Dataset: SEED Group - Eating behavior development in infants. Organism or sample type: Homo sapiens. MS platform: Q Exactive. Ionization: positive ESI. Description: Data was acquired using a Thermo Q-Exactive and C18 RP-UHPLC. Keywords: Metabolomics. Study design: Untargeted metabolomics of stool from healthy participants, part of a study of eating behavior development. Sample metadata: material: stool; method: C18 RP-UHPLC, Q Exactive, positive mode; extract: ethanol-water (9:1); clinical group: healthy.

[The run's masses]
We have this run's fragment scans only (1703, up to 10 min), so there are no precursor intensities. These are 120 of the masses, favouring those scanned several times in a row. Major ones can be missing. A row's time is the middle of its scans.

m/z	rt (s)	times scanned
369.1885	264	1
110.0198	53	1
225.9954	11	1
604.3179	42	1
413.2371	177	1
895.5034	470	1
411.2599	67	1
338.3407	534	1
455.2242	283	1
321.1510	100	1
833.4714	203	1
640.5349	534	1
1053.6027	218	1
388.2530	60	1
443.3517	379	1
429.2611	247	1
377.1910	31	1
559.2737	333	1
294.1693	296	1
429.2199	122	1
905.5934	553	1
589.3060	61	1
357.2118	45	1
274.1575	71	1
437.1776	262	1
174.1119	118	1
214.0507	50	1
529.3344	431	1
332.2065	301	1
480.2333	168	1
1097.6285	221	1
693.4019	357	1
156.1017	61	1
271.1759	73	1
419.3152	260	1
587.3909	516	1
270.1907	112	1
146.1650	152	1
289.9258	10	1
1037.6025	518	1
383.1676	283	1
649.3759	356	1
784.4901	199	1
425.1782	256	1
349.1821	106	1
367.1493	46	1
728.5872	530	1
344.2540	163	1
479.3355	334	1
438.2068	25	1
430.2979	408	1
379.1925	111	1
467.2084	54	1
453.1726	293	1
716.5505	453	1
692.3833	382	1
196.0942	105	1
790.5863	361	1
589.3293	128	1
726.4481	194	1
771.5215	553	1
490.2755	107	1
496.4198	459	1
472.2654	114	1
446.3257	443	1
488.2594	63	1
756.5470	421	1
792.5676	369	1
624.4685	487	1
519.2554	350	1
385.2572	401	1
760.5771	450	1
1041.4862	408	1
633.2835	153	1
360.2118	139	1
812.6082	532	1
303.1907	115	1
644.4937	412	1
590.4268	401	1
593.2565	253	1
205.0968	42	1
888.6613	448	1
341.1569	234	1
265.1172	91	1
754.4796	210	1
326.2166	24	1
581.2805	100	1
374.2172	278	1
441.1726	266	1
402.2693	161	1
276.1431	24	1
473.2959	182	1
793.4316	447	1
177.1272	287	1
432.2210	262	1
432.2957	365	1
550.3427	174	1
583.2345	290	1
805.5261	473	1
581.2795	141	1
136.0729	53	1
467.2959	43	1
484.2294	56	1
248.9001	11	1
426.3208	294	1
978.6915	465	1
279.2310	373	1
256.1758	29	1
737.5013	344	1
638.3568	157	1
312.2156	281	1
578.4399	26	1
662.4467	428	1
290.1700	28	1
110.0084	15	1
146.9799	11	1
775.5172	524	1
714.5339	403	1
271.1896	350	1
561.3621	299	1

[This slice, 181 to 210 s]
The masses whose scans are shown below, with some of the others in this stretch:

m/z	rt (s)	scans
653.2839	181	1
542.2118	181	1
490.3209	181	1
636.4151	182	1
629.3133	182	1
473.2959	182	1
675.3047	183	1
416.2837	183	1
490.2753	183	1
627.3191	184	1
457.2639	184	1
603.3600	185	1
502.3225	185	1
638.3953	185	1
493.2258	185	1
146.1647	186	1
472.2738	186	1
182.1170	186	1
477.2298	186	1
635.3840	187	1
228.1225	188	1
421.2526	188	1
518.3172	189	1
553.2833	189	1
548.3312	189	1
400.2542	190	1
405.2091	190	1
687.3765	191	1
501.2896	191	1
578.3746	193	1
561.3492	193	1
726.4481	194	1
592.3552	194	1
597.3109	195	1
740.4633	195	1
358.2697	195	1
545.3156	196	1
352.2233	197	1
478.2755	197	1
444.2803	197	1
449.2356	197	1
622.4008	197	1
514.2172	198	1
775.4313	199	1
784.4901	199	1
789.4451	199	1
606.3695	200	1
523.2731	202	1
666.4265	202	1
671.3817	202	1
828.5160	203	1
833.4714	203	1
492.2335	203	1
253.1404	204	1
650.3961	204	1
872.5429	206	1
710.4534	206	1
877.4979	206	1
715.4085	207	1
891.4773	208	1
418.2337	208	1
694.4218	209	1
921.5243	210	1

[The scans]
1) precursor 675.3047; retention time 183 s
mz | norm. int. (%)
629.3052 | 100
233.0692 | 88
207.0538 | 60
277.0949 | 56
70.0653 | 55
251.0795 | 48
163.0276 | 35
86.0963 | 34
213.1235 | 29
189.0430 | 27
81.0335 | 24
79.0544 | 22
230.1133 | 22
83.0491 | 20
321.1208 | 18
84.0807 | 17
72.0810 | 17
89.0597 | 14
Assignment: Small ions: 89.0597 C4H9O2+, 86.0963 C5H12N+, 84.0807 C5H10N+, 79.0544 C6H7+, 72.0810 C4H10N+, 70.0653 C4H8N+.

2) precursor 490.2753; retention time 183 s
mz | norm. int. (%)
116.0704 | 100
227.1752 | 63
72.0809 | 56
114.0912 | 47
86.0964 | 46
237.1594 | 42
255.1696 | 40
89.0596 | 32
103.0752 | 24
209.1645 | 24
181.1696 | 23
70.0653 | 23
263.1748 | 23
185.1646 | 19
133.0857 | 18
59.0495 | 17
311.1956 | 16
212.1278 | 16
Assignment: Likely formula C22H39N3O9 ([M+H]+, ion C22H40N3O9+). Likely class: Carboxylic acids and derivatives.
Peak assignments: 59.0495 C3H7O+; 70.0653 C4H8N+; 72.0809 C4H10N+; 86.0964 C5H12N+; 89.0596 C4H9O2+; 103.0752 C5H11O2+; 114.0912 C6H12NO+; 116.0704 C5H10NO2+; 181.1696 C11H21N2+; 185.1646 C10H21N2O+; 209.1645 C12H21N2O+; 212.1278 C11H18NO3+; 227.1752 C12H23N2O2+; 237.1594 C13H21N2O2+; 255.1696 C13H23N2O3+; 263.1748 C15H23N2O2+; 311.1956 C16H27N2O4+

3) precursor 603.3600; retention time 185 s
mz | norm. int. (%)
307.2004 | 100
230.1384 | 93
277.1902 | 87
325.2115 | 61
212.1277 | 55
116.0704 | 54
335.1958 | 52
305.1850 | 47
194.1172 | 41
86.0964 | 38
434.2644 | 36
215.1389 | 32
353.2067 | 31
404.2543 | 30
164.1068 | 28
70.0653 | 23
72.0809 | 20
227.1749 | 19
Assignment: Small ions: 116.0704 C5H10NO2+, 86.0964 C5H12N+, 72.0809 C4H10N+, 70.0653 C4H8N+.

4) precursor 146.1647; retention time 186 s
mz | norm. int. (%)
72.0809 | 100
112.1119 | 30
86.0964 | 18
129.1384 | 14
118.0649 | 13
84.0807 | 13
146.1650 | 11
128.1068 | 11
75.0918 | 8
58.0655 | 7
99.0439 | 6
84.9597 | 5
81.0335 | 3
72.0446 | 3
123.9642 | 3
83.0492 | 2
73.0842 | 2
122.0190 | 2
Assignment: Tentatively spermidine, NCCCCNCCCN (C7H19N3, [M+H]+). This scan alone may not settle the call.
Structure candidates for C7H19N3 [M+H]+, most likely first: spermidine, NCCCCNCCCN: 0.63; something else: 0.37
Peak assignments: 58.0655 C3H8N+; 72.0809 C4H10N+; 75.0918 C3H11N2+; 86.0964 C5H12N+; 129.1384 C7H17N2+; 146.1650 C7H20N3+ (precursor)

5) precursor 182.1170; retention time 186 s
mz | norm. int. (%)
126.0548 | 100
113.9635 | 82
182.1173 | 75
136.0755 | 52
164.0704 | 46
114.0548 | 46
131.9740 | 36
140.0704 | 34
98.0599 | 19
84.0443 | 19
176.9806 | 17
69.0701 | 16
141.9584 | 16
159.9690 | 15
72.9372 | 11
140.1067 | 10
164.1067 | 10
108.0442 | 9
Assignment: Likely formula C10H15NO2 ([M+H]+, ion C10H16NO2+). This scan alone may not settle the call.
Peak assignments: 69.0701 C5H9+; 84.0443 C4H6NO+; 98.0599 C5H8NO+; 108.0442 C6H6NO+; 114.0548 C5H8NO2+; 126.0548 C6H8NO2+; 136.0755 C8H10NO+; 140.0704 C7H10NO2+; 140.1067 C8H14NO+; 164.1067 C10H14NO+; 182.1173 C10H16NO2+ (precursor)

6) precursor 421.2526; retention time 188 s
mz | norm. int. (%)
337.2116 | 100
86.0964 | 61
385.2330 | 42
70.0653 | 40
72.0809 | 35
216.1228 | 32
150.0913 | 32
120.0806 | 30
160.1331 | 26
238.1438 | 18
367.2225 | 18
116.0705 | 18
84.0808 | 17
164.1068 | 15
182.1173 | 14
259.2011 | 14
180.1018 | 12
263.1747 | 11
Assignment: Likely formula C19H36N2O8 ([M+H]+, ion C19H37N2O8+).
Peak assignments: 70.0653 C4H8N+; 72.0809 C4H10N+; 84.0808 C5H10N+; 86.0964 C5H12N+; 116.0705 C5H10NO2+; 120.0806 C8H10N+; 150.0913 C9H12NO+; 160.1331 C8H18NO2+; 164.1068 C10H14NO+; 180.1018 C10H14NO2+; 182.1173 C10H16NO2+; 216.1228 C10H18NO4+; 259.2011 C13H27N2O3+; 337.2116 C18H29N2O4+; 367.2225 C19H31N2O5+; 385.2330 C19H33N2O6+

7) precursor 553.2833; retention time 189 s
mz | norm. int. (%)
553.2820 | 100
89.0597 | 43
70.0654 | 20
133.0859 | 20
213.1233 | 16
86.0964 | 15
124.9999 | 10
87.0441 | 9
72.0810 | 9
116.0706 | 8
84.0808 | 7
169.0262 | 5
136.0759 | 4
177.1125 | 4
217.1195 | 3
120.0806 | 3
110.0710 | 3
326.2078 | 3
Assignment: Small ions: 136.0759 C8H10NO+, 120.0806 C8H10N+, 116.0706 C5H10NO2+, 110.0710 C5H8N3+, 89.0597 C4H9O2+, 87.0441 C4H7O2+, 86.0964 C5H12N+, 84.0808 C5H10N+, 72.0810 C4H10N+, 70.0654 C4H8N+.

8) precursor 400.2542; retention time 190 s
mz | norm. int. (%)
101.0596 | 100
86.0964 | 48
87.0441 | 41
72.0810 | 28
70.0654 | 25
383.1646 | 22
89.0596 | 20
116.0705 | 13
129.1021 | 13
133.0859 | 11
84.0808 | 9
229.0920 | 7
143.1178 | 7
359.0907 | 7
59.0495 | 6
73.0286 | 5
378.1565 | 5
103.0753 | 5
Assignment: Ion formula probably C17H38NO9+. This scan alone may not settle the call.
Peak assignments: 59.0495 C3H7O+; 73.0286 C3H5O2+; 87.0441 C4H7O2+; 89.0596 C4H9O2+; 101.0596 C5H9O2+; 103.0753 C5H11O2+; 229.0920 C7H17O8+

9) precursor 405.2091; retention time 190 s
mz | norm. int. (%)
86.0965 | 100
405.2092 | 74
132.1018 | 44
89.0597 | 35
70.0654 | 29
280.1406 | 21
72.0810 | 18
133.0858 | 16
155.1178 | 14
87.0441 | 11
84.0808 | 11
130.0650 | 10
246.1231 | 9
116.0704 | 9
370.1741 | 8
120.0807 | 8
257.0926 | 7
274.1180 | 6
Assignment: Small ions: 130.0650 C9H8N+, 120.0807 C8H10N+, 116.0704 C5H10NO2+, 89.0597 C4H9O2+, 87.0441 C4H7O2+, 86.0965 C5H12N+, 84.0808 C5H10N+, 72.0810 C4H10N+, 70.0654 C4H8N+.

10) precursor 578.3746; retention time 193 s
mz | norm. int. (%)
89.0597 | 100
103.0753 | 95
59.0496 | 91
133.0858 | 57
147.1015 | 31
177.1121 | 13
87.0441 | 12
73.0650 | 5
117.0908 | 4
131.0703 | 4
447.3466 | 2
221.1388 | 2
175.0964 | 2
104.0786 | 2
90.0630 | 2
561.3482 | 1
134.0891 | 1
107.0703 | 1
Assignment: Likely COCCOCCOCCOCCOCCOCCOCCOCCOCCOCCOCCOCCO (C25H52O13, [M+NH4]+).
Structure candidates for C25H52O13 [M+NH4]+, most likely first: COCCOCCOCCOCCOCCOCCOCCOCCOCCOCCOCCOCCO: 0.73; something else: 0.27
Peak assignments: 59.0496 C3H7O+; 73.0650 C4H9O+; 87.0441 C4H7O2+; 89.0597 C4H9O2+; 103.0753 C5H11O2+ from *CCOCCOC; 117.0908 C6H13O2+; 147.1015 C7H15O3+ from *CCOCCOCCOC; 177.1121 C8H17O4+

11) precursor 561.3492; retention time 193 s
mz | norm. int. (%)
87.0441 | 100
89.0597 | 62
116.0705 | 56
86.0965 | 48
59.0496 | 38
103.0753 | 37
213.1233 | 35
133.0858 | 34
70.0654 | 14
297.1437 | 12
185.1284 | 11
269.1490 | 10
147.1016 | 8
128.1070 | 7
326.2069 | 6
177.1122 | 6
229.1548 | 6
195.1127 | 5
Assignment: Elutes with scan 10, and together they fit one molecule, C25H52O13, as [M+NH4]+ there and [M+H]+ here. Without that clue: Ranked ion formulas (unconfirmed): C26H49N4O9+ 0.11. Small ions: 147.1016 C7H15O3+, 116.0705 C5H10NO2+, 89.0597 C4H9O2+, 87.0441 C4H7O2+, 86.0965 C5H12N+, 70.0654 C4H8N+, 59.0496 C3H7O+.

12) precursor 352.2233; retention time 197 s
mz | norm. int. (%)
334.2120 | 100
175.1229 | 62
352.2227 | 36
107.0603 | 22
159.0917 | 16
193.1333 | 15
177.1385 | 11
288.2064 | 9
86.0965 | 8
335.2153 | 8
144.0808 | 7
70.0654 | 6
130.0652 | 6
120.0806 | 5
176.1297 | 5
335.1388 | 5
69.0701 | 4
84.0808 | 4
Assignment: Likely formula C18H29N3O4 ([M+H]+, ion C18H30N3O4+). This scan alone may not settle the call.
Peak assignments: 69.0701 C5H9+; 70.0654 C4H8N+; 84.0808 C5H10N+; 86.0965 C5H12N+; 107.0603 C6H7N2+; 120.0806 C8H10N+; 130.0652 C9H8N+; 144.0808 C10H10N+; 159.0917 C10H11N2+; 175.1229 C11H15N2+; 177.1385 C11H17N2+; 193.1333 C11H17N2O+; 288.2064 C17H26N3O+; 334.2120 C18H28N3O3+; 352.2227 C18H30N3O4+ (precursor)

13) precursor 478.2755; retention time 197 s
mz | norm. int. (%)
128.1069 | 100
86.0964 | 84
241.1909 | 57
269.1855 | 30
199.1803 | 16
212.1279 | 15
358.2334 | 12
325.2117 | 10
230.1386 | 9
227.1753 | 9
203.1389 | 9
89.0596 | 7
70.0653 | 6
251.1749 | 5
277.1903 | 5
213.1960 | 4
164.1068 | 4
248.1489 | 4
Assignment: Likely formula C21H39N3O9 ([M+H]+, ion C21H40N3O9+).
Peak assignments: 70.0653 C4H8N+; 86.0964 C5H12N+; 89.0596 C4H9O2+; 128.1069 C7H14NO+; 164.1068 C10H14NO+; 199.1803 C11H23N2O+; 203.1389 C9H19N2O3+; 212.1279 C11H18NO3+; 213.1960 C12H25N2O+; 227.1753 C12H23N2O2+; 230.1386 C11H20NO4+; 241.1909 C13H25N2O2+; 248.1489 C11H22NO5+; 251.1749 C14H23N2O2+; 269.1855 C14H25N2O3+; 325.2117 C17H29N2O4+; 358.2334 C17H32N3O5+

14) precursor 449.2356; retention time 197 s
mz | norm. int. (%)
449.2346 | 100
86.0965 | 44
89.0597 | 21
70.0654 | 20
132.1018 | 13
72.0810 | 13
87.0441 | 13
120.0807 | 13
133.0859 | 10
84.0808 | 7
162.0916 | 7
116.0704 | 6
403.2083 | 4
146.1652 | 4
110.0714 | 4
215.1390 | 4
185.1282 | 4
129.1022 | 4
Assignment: Small ions: 146.1652 C7H20N3+, 120.0807 C8H10N+, 116.0704 C5H10NO2+, 89.0597 C4H9O2+, 87.0441 C4H7O2+, 86.0965 C5H12N+, 84.0808 C5H10N+, 72.0810 C4H10N+, 70.0654 C4H8N+.

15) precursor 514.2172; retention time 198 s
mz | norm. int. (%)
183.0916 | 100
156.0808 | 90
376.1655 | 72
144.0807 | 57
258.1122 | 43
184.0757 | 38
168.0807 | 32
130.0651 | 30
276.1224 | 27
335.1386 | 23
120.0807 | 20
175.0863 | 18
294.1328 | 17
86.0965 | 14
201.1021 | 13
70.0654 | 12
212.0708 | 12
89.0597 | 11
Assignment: Small ions: 156.0808 C11H10N+, 144.0807 C10H10N+, 130.0651 C9H8N+, 120.0807 C8H10N+, 89.0597 C4H9O2+, 86.0965 C5H12N+, 70.0654 C4H8N+.

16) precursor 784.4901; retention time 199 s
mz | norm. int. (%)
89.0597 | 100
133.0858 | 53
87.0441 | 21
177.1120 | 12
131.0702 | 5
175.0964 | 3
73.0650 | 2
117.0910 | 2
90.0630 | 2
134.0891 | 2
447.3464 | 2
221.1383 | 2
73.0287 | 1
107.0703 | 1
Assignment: Likely HO-PEG17-OH, OCCOCCOCCOCCOCCOCCOCCOCCOCCOCCOCCOCCOCCOCCOCCOCCOCCO (C34H70O18, [M+NH4]+).
Structure candidates for C34H70O18 [M+NH4]+, most likely first: HO-PEG17-OH, OCCOCCOCCOCCOCCOCCOCCOCCOCCOCCOCCOCCOCCOCCOCCOCCOCCO: 0.87; something else: 0.13
Peak assignments: 87.0441 C4H7O2+; 89.0597 C4H9O2+ from *CCOCCO; 131.0702 C6H11O3+; 177.1120 C8H17O4+ from *CCOCCOCCOCCO

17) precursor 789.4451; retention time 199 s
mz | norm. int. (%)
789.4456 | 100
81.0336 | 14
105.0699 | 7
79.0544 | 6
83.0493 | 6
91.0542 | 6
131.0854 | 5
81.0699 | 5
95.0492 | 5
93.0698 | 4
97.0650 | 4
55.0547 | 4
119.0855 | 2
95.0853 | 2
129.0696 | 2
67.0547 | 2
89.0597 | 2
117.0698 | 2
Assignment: Appears at about the same time as scan 16, and together they fit one molecule, C34H70O18, as [M+NH4]+ there and [M+Na]+ here. Likely HO-PEG17-OH, OCCOCCOCCOCCOCCOCCOCCOCCOCCOCCOCCOCCOCCOCCOCCOCCOCCO (C34H70O18, [M+Na]+). Another ion of the same compound would help confirm this.
Peak assignments: 55.0547 C4H7+; 67.0547 C5H7+; 79.0544 C6H7+; 81.0336 C5H5O+; 81.0699 C6H9+; 83.0493 C5H7O+; 89.0597 C4H9O2+ from *CCOCCO; 91.0542 C7H7+; 93.0698 C7H9+; 95.0492 C6H7O+; 95.0853 C7H11+; 97.0650 C6H9O+; 105.0699 C8H9+; 117.0698 C9H9+; 119.0855 C9H11+; 129.0696 C10H9+; 131.0854 C10H11+; 789.4456 C34H70NaO18+ (precursor)

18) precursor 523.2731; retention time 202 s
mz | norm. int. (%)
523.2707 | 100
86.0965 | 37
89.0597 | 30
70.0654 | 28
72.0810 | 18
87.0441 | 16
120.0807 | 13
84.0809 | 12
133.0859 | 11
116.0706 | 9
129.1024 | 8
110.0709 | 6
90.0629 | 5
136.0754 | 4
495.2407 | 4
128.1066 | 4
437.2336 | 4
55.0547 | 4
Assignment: Losses from the precursor: C2H4 to 495.2407. Small ions: 129.1024 C6H13N2O+, 120.0807 C8H10N+, 116.0706 C5H10NO2+, 110.0709 C5H8N3+, 89.0597 C4H9O2+, 87.0441 C4H7O2+, 86.0965 C5H12N+, 84.0809 C5H10N+, 72.0810 C4H10N+, 70.0654 C4H8N+, 55.0547 C4H7+.

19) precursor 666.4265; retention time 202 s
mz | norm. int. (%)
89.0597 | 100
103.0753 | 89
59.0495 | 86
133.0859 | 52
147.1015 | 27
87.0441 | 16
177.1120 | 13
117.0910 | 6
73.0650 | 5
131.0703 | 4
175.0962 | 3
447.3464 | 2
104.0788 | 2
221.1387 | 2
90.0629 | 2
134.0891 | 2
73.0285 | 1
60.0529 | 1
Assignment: Tentatively COCCOCCOCCOCCOCCOCCOCCOCCOCCOCCOCCOCCOCCOCCO (C29H60O15, [M+NH4]+).
Structure candidates for C29H60O15 [M+NH4]+, most likely first: COCCOCCOCCOCCOCCOCCOCCOCCOCCOCCOCCOCCOCCOCCO: 0.70; something else: 0.30
Peak assignments: 59.0495 C3H7O+; 73.0650 C4H9O+; 87.0441 C4H7O2+; 89.0597 C4H9O2+; 103.0753 C5H11O2+; 117.0910 C6H13O2+; 131.0703 C6H11O3+; 147.1015 C7H15O3+; 177.1120 C8H17O4+

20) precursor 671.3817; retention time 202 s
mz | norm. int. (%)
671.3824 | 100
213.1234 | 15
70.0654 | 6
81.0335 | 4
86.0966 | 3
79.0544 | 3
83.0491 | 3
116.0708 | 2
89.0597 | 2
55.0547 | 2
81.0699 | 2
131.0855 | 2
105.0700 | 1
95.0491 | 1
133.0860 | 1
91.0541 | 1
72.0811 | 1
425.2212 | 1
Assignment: Appears at about the same time as scan 19, and together they fit one molecule, C29H60O15, as [M+NH4]+ there and [M+Na]+ here. Without that clue: Small ions: 131.0855 C10H11+, 116.0708 C5H10NO2+, 105.0700 C8H9+, 91.0541 C7H7+, 89.0597 C4H9O2+, 86.0966 C5H12N+, 81.0699 C6H9+, 79.0544 C6H7+, 72.0811 C4H10N+, 70.0654 C4H8N+, 55.0547 C4H7+.

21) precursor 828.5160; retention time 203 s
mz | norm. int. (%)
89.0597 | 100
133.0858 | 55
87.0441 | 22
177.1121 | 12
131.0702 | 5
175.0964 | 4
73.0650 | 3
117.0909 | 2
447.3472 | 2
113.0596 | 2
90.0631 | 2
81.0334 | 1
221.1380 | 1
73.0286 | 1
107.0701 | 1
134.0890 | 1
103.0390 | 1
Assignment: Likely OCCOCCOCCOCCOCCOCCOCCOCCOCCOCCOCCOCCOCCOCCOCCOCCOCCOCCO (C36H74O19, [M+NH4]+).
Structure candidates for C36H74O19 [M+NH4]+, most likely first: OCCOCCOCCOCCOCCOCCOCCOCCOCCOCCOCCOCCOCCOCCOCCOCCOCCOCCO: 0.70; something else: 0.30
Peak assignments: 87.0441 C4H7O2+; 89.0597 C4H9O2+ from *CCOCCO; 131.0702 C6H11O3+; 177.1121 C8H17O4+ from *CCOCCOCCOCCO

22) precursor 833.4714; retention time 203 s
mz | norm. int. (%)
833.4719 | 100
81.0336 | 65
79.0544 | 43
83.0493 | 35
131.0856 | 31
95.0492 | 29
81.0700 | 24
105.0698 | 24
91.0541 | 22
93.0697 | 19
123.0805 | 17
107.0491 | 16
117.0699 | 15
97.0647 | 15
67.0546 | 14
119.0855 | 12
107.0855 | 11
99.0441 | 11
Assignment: Appears at about the same time as scan 21, and together they fit one molecule, C36H74O19, as [M+NH4]+ there and [M+Na]+ here. Tentatively OCCOCCOCCOCCOCCOCCOCCOCCOCCOCCOCCOCCOCCOCCOCCOCCOCCOCCO (C36H74O19, [M+Na]+). Another ion of the same compound would help confirm this.
Peak assignments: 67.0546 C5H7+; 79.0544 C6H7+; 81.0336 C5H5O+; 81.0700 C6H9+; 83.0493 C5H7O+; 91.0541 C7H7+; 93.0697 C7H9+; 95.0492 C6H7O+; 97.0647 C6H9O+; 99.0441 C5H7O2+; 105.0698 C8H9+; 107.0491 C7H7O+; 107.0855 C8H11+; 117.0699 C9H9+; 119.0855 C9H11+; 123.0805 C8H11O+; 131.0856 C10H11+; 833.4719 C36H74NaO19+ (precursor)

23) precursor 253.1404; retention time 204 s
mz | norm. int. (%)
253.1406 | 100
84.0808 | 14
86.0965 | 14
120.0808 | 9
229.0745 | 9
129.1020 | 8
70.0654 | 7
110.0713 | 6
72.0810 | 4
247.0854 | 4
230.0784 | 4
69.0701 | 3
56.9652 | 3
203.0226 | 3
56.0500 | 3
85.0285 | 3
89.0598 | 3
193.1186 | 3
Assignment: Losses from the precursor: C2H4O2 to 193.1186. Small ions: 120.0808 C8H10N+, 89.0598 C4H9O2+, 86.0965 C5H12N+, 85.0285 C4H5O2+, 84.0808 C5H10N+, 72.0810 C4H10N+, 70.0654 C4H8N+, 69.0701 C5H9+, 56.0500 C3H6N+.

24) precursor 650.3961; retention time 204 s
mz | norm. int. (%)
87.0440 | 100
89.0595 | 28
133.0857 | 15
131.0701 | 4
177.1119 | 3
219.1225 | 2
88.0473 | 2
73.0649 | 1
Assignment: Likely CC(=O)OCCOCCOCCOCCOCCOCCOCCOCCOCCOCCOCCOCCOCCO (C28H56O15, [M+NH4]+).
Structure candidates for C28H56O15 [M+NH4]+, most likely first: CC(=O)OCCOCCOCCOCCOCCOCCOCCOCCOCCOCCOCCOCCOCCO: 0.75; something else: 0.25
Peak assignments: 87.0440 C4H7O2+; 89.0595 C4H9O2+; 131.0701 C6H11O3+

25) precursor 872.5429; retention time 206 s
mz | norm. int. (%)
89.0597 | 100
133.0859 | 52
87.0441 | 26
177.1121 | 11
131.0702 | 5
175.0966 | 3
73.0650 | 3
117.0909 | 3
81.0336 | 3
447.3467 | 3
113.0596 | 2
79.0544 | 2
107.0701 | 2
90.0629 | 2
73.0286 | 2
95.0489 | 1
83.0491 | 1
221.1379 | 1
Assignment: Likely OCCOCCOCCOCCOCCOCCOCCOCCOCCOCCOCCOCCOCCOCCOCCOCCOCCOCCOCCO (C38H78O20, [M+NH4]+). Likely class: Organooxygen compounds.
Structure candidates for C38H78O20 [M+NH4]+, most likely first: OCCOCCOCCOCCOCCOCCOCCOCCOCCOCCOCCOCCOCCOCCOCCOCCOCCOCCOCCO: 0.73; something else: 0.27
Peak assignments: 87.0441 C4H7O2+; 89.0597 C4H9O2+ from *CCOCCO; 131.0702 C6H11O3+; 177.1121 C8H17O4+ from *CCOCCOCCOCCO

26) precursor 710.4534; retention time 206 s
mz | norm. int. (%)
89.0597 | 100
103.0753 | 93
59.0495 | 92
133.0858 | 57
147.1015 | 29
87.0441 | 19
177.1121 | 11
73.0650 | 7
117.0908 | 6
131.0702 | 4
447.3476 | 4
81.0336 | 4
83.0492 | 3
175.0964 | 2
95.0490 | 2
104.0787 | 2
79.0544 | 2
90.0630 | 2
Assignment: Tentatively COCCOCCOCCOCCOCCOCCOCCOCCOCCOCCOCCOCCOCCOCCOCCO (C31H64O16, [M+NH4]+).
Structure candidates for C31H64O16 [M+NH4]+, most likely first: COCCOCCOCCOCCOCCOCCOCCOCCOCCOCCOCCOCCOCCOCCOCCO: 0.53; something else: 0.47
Peak assignments: 59.0495 C3H7O+; 73.0650 C4H9O+; 87.0441 C4H7O2+; 89.0597 C4H9O2+; 103.0753 C5H11O2+; 117.0908 C6H13O2+; 131.0702 C6H11O3+; 147.1015 C7H15O3+; 177.1121 C8H17O4+

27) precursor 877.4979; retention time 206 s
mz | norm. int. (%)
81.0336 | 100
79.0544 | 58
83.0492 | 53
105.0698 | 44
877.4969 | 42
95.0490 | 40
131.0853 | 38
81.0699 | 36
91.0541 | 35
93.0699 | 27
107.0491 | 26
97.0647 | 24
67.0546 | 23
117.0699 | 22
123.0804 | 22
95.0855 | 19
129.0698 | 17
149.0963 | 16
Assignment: Comes out with scan 25, and together they fit one molecule, C38H78O20, as [M+NH4]+ there and [M+Na]+ here. Tentatively OCCOCCOCCOCCOCCOCCOCCOCCOCCOCCOCCOCCOCCOCCOCCOCCOCCOCCOCCO (C38H78O20, [M+Na]+). Another ion of the same compound would help confirm this.
Peak assignments: 67.0546 C5H7+; 79.0544 C6H7+; 81.0336 C5H5O+; 81.0699 C6H9+; 83.0492 C5H7O+; 91.0541 C7H7+; 93.0699 C7H9+; 95.0490 C6H7O+; 95.0855 C7H11+; 97.0647 C6H9O+; 105.0698 C8H9+; 107.0491 C7H7O+; 117.0699 C9H9+; 123.0804 C8H11O+; 129.0698 C10H9+; 131.0853 C10H11+; 149.0963 C10H13O+; 877.4969 C38H78NaO20+ (precursor)

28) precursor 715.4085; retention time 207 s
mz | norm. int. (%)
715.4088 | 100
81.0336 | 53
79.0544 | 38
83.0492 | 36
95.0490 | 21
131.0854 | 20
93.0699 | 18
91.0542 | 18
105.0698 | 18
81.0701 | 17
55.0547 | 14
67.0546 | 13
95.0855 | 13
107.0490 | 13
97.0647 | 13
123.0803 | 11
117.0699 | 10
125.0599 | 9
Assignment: Appears at about the same time as scan 26, and the two masses fit one molecule, C31H64O16, as [M+NH4]+ there and [M+Na]+ here. Without that clue: Small ions: 131.0854 C10H11+, 125.0599 C7H9O2+, 117.0699 C9H9+, 105.0698 C8H9+, 95.0855 C7H11+, 93.0699 C7H9+, 91.0542 C7H7+, 83.0492 C5H7O+, 81.0701 C6H9+, 81.0336 C5H5O+, 79.0544 C6H7+, 67.0546 C5H7+, 55.0547 C4H7+.

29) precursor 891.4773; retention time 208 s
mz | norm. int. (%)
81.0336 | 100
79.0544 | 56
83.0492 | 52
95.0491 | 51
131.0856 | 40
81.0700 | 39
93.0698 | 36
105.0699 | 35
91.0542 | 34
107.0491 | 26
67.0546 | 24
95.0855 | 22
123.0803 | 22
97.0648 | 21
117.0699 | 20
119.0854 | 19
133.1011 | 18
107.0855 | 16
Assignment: Small ions: 131.0856 C10H11+, 119.0854 C9H11+, 117.0699 C9H9+, 107.0855 C8H11+, 105.0699 C8H9+, 95.0855 C7H11+, 93.0698 C7H9+, 91.0542 C7H7+, 81.0700 C6H9+, 81.0336 C5H5O+, 79.0544 C6H7+, 67.0546 C5H7+.

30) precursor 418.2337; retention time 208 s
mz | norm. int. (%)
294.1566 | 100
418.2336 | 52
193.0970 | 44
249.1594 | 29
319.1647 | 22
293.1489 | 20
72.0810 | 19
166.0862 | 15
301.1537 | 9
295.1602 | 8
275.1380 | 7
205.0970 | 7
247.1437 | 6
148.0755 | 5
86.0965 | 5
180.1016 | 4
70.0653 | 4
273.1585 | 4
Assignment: Ranked ion formulas (unconfirmed): C22H32N3O5+ 0.60. Top candidate: [M+H]+ of C22H31N3O5. If C22H32N3O5+: assigned product ions: 319.1647 C17H23N2O4+, 301.1537 C17H21N2O3+, 293.1489 C15H21N2O4+, 275.1380 C15H19N2O3+, 273.1585 C16H21N2O2+, 249.1594 C14H21N2O2+, 247.1437 C14H19N2O2+, 205.0970 C11H13N2O2+, 193.0970 C10H13N2O2+, 180.1016 C10H14NO2+, 166.0862 C9H12NO2+, 148.0755 C9H10NO+, 86.0965 C5H12N+, 72.0810 C4H10N+, 70.0653 C4H8N+.

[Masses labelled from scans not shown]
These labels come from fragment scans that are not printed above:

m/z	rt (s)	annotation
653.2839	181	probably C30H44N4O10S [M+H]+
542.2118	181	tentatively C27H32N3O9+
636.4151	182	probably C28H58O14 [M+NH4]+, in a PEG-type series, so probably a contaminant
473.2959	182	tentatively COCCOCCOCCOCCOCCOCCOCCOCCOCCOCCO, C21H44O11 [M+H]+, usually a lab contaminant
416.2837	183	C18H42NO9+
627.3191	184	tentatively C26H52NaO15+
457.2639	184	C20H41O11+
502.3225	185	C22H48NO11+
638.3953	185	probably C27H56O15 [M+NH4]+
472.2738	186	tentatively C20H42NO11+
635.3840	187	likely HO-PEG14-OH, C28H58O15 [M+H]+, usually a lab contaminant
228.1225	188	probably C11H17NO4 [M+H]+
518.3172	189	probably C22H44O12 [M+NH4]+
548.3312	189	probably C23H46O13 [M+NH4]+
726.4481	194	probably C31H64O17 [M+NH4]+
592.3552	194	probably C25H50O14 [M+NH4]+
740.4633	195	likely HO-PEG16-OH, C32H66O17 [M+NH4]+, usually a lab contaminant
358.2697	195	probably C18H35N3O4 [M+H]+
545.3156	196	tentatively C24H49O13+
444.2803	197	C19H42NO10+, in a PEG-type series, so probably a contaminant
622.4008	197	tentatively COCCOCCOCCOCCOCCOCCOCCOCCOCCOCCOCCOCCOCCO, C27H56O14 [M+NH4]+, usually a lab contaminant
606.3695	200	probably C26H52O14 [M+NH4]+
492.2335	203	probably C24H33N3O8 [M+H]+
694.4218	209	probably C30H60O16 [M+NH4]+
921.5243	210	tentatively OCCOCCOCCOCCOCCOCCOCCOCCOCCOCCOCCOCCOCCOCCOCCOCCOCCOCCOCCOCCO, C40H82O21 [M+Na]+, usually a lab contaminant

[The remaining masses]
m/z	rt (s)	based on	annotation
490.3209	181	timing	probably [M+NH4]+ of the molecule that gives 473.2959 (tentatively COCCOCCOCCOCCOCCOCCOCCOCCOCCOCCO), usually a lab contaminant
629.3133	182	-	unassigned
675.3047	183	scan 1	unassigned
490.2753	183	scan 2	probably C22H39N3O9 [M+H]+
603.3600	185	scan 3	unassigned
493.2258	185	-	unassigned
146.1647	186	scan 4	tentatively spermidine, C7H19N3 [M+H]+
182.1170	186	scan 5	probably C10H15NO2 [M+H]+
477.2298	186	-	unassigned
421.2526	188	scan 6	probably C19H36N2O8 [M+H]+
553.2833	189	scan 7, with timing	probably [M+Na]+ of the molecule that gives 548.3312 (C23H46O13)
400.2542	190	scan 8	tentatively C17H38NO9+, in a PEG-type series, so probably a contaminant
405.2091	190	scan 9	unassigned
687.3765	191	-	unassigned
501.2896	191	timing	probably [M+H]+ of the molecule that gives 518.3172 (C22H44O12)
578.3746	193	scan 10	likely COCCOCCOCCOCCOCCOCCOCCOCCOCCOCCOCCOCCO, C25H52O13 [M+NH4]+, usually a lab contaminant
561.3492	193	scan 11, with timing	probably [M+H]+ of the molecule that gives 578.3746 (likely COCCOCCOCCOCCOCCOCCOCCOCCOCCOCCOCCOCCO), usually a lab contaminant
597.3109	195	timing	probably [M+Na]+ of the molecule that gives 592.3552 (C25H50O14)
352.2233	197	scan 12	probably C18H29N3O4 [M+H]+
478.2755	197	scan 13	probably C21H39N3O9 [M+H]+
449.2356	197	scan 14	unassigned
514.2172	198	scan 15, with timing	probably [M+Na]+ of the molecule that gives 492.2335 (C24H33N3O8)
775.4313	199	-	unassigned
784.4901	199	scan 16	likely HO-PEG17-OH, C34H70O18 [M+NH4]+, usually a lab contaminant
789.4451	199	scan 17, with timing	probably [M+Na]+ of the molecule that gives 784.4901 (likely HO-PEG17-OH), usually a lab contaminant
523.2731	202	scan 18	unassigned
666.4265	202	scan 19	tentatively COCCOCCOCCOCCOCCOCCOCCOCCOCCOCCOCCOCCOCCOCCO, C29H60O15 [M+NH4]+, usually a lab contaminant
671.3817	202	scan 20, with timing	probably [M+Na]+ of the molecule that gives 666.4265 (tentatively COCCOCCOCCOCCOCCOCCOCCOCCOCCOCCOCCOCCOCCOCCO), usually a lab contaminant
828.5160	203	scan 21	likely OCCOCCOCCOCCOCCOCCOCCOCCOCCOCCOCCOCCOCCOCCOCCOCCOCCOCCO, C36H74O19 [M+NH4]+, usually a lab contaminant
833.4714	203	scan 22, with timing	probably [M+Na]+ of the molecule that gives 828.5160 (C36H74O19), usually a lab contaminant
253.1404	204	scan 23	unassigned
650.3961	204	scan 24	likely CC(=O)OCCOCCOCCOCCOCCOCCOCCOCCOCCOCCOCCOCCOCCO, C28H56O15 [M+NH4]+, usually a lab contaminant
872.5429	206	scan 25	likely OCCOCCOCCOCCOCCOCCOCCOCCOCCOCCOCCOCCOCCOCCOCCOCCOCCOCCOCCO, C38H78O20 [M+NH4]+, usually a lab contaminant
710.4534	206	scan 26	tentatively COCCOCCOCCOCCOCCOCCOCCOCCOCCOCCOCCOCCOCCOCCOCCO, C31H64O16 [M+NH4]+, usually a lab contaminant
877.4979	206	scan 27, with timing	probably [M+Na]+ of the molecule that gives 872.5429 (C38H78O20), usually a lab contaminant
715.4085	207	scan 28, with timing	probably [M+Na]+ of the molecule that gives 710.4534 (C31H64O16), usually a lab contaminant
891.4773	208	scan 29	unassigned
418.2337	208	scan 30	unassigned

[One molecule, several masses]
- At 182 s, 2 masses probably come from one molecule, tentatively COCCOCCOCCOCCOCCOCCOCCOCCOCCOCCO (C21H44O11), usually a lab contaminant: 473.2959 [M+H]+ and 490.3209 [M+NH4]+.
- At 189 s, 2 masses probably come from one molecule, C22H44O12: 518.3172 [M+NH4]+ and 501.2896 [M+H]+.
- At 189 s, 2 masses probably come from one molecule, C23H46O13: 548.3312 [M+NH4]+ and 553.2833 [M+Na]+.
- At 193 s, 2 masses probably come from one molecule, likely COCCOCCOCCOCCOCCOCCOCCOCCOCCOCCOCCOCCO (C25H52O13), usually a lab contaminant: 578.3746 [M+NH4]+ and 561.3492 [M+H]+.
- At 194 s, 2 masses probably come from one molecule, C25H50O14: 592.3552 [M+NH4]+ and 597.3109 [M+Na]+.
- At 199 s, 2 masses probably come from one molecule, likely HO-PEG17-OH (C34H70O18), usually a lab contaminant: 784.4901 [M+NH4]+ and 789.4451 [M+Na]+.
- At 202 s, 2 masses probably come from one molecule, tentatively COCCOCCOCCOCCOCCOCCOCCOCCOCCOCCOCCOCCOCCOCCO (C29H60O15), usually a lab contaminant: 666.4265 [M+NH4]+ and 671.3817 [M+Na]+.
- At 203 s, 2 masses probably come from one molecule, likely OCCOCCOCCOCCOCCOCCOCCOCCOCCOCCOCCOCCOCCOCCOCCOCCOCCOCCO (C36H74O19), usually a lab contaminant: 828.5160 [M+NH4]+ and 833.4714 [M+Na]+.
- At 203 s, 2 masses probably come from one molecule, C24H33N3O8: 492.2335 [M+H]+ and 514.2172 [M+Na]+.
- At 206 s, 2 masses probably come from one molecule, likely OCCOCCOCCOCCOCCOCCOCCOCCOCCOCCOCCOCCOCCOCCOCCOCCOCCOCCOCCO (C38H78O20), usually a lab contaminant: 872.5429 [M+NH4]+ and 877.4979 [M+Na]+.
- At 206 s, 2 masses probably come from one molecule, tentatively COCCOCCOCCOCCOCCOCCOCCOCCOCCOCCOCCOCCOCCOCCOCCO (C31H64O16), usually a lab contaminant: 710.4534 [M+NH4]+ and 715.4085 [M+Na]+.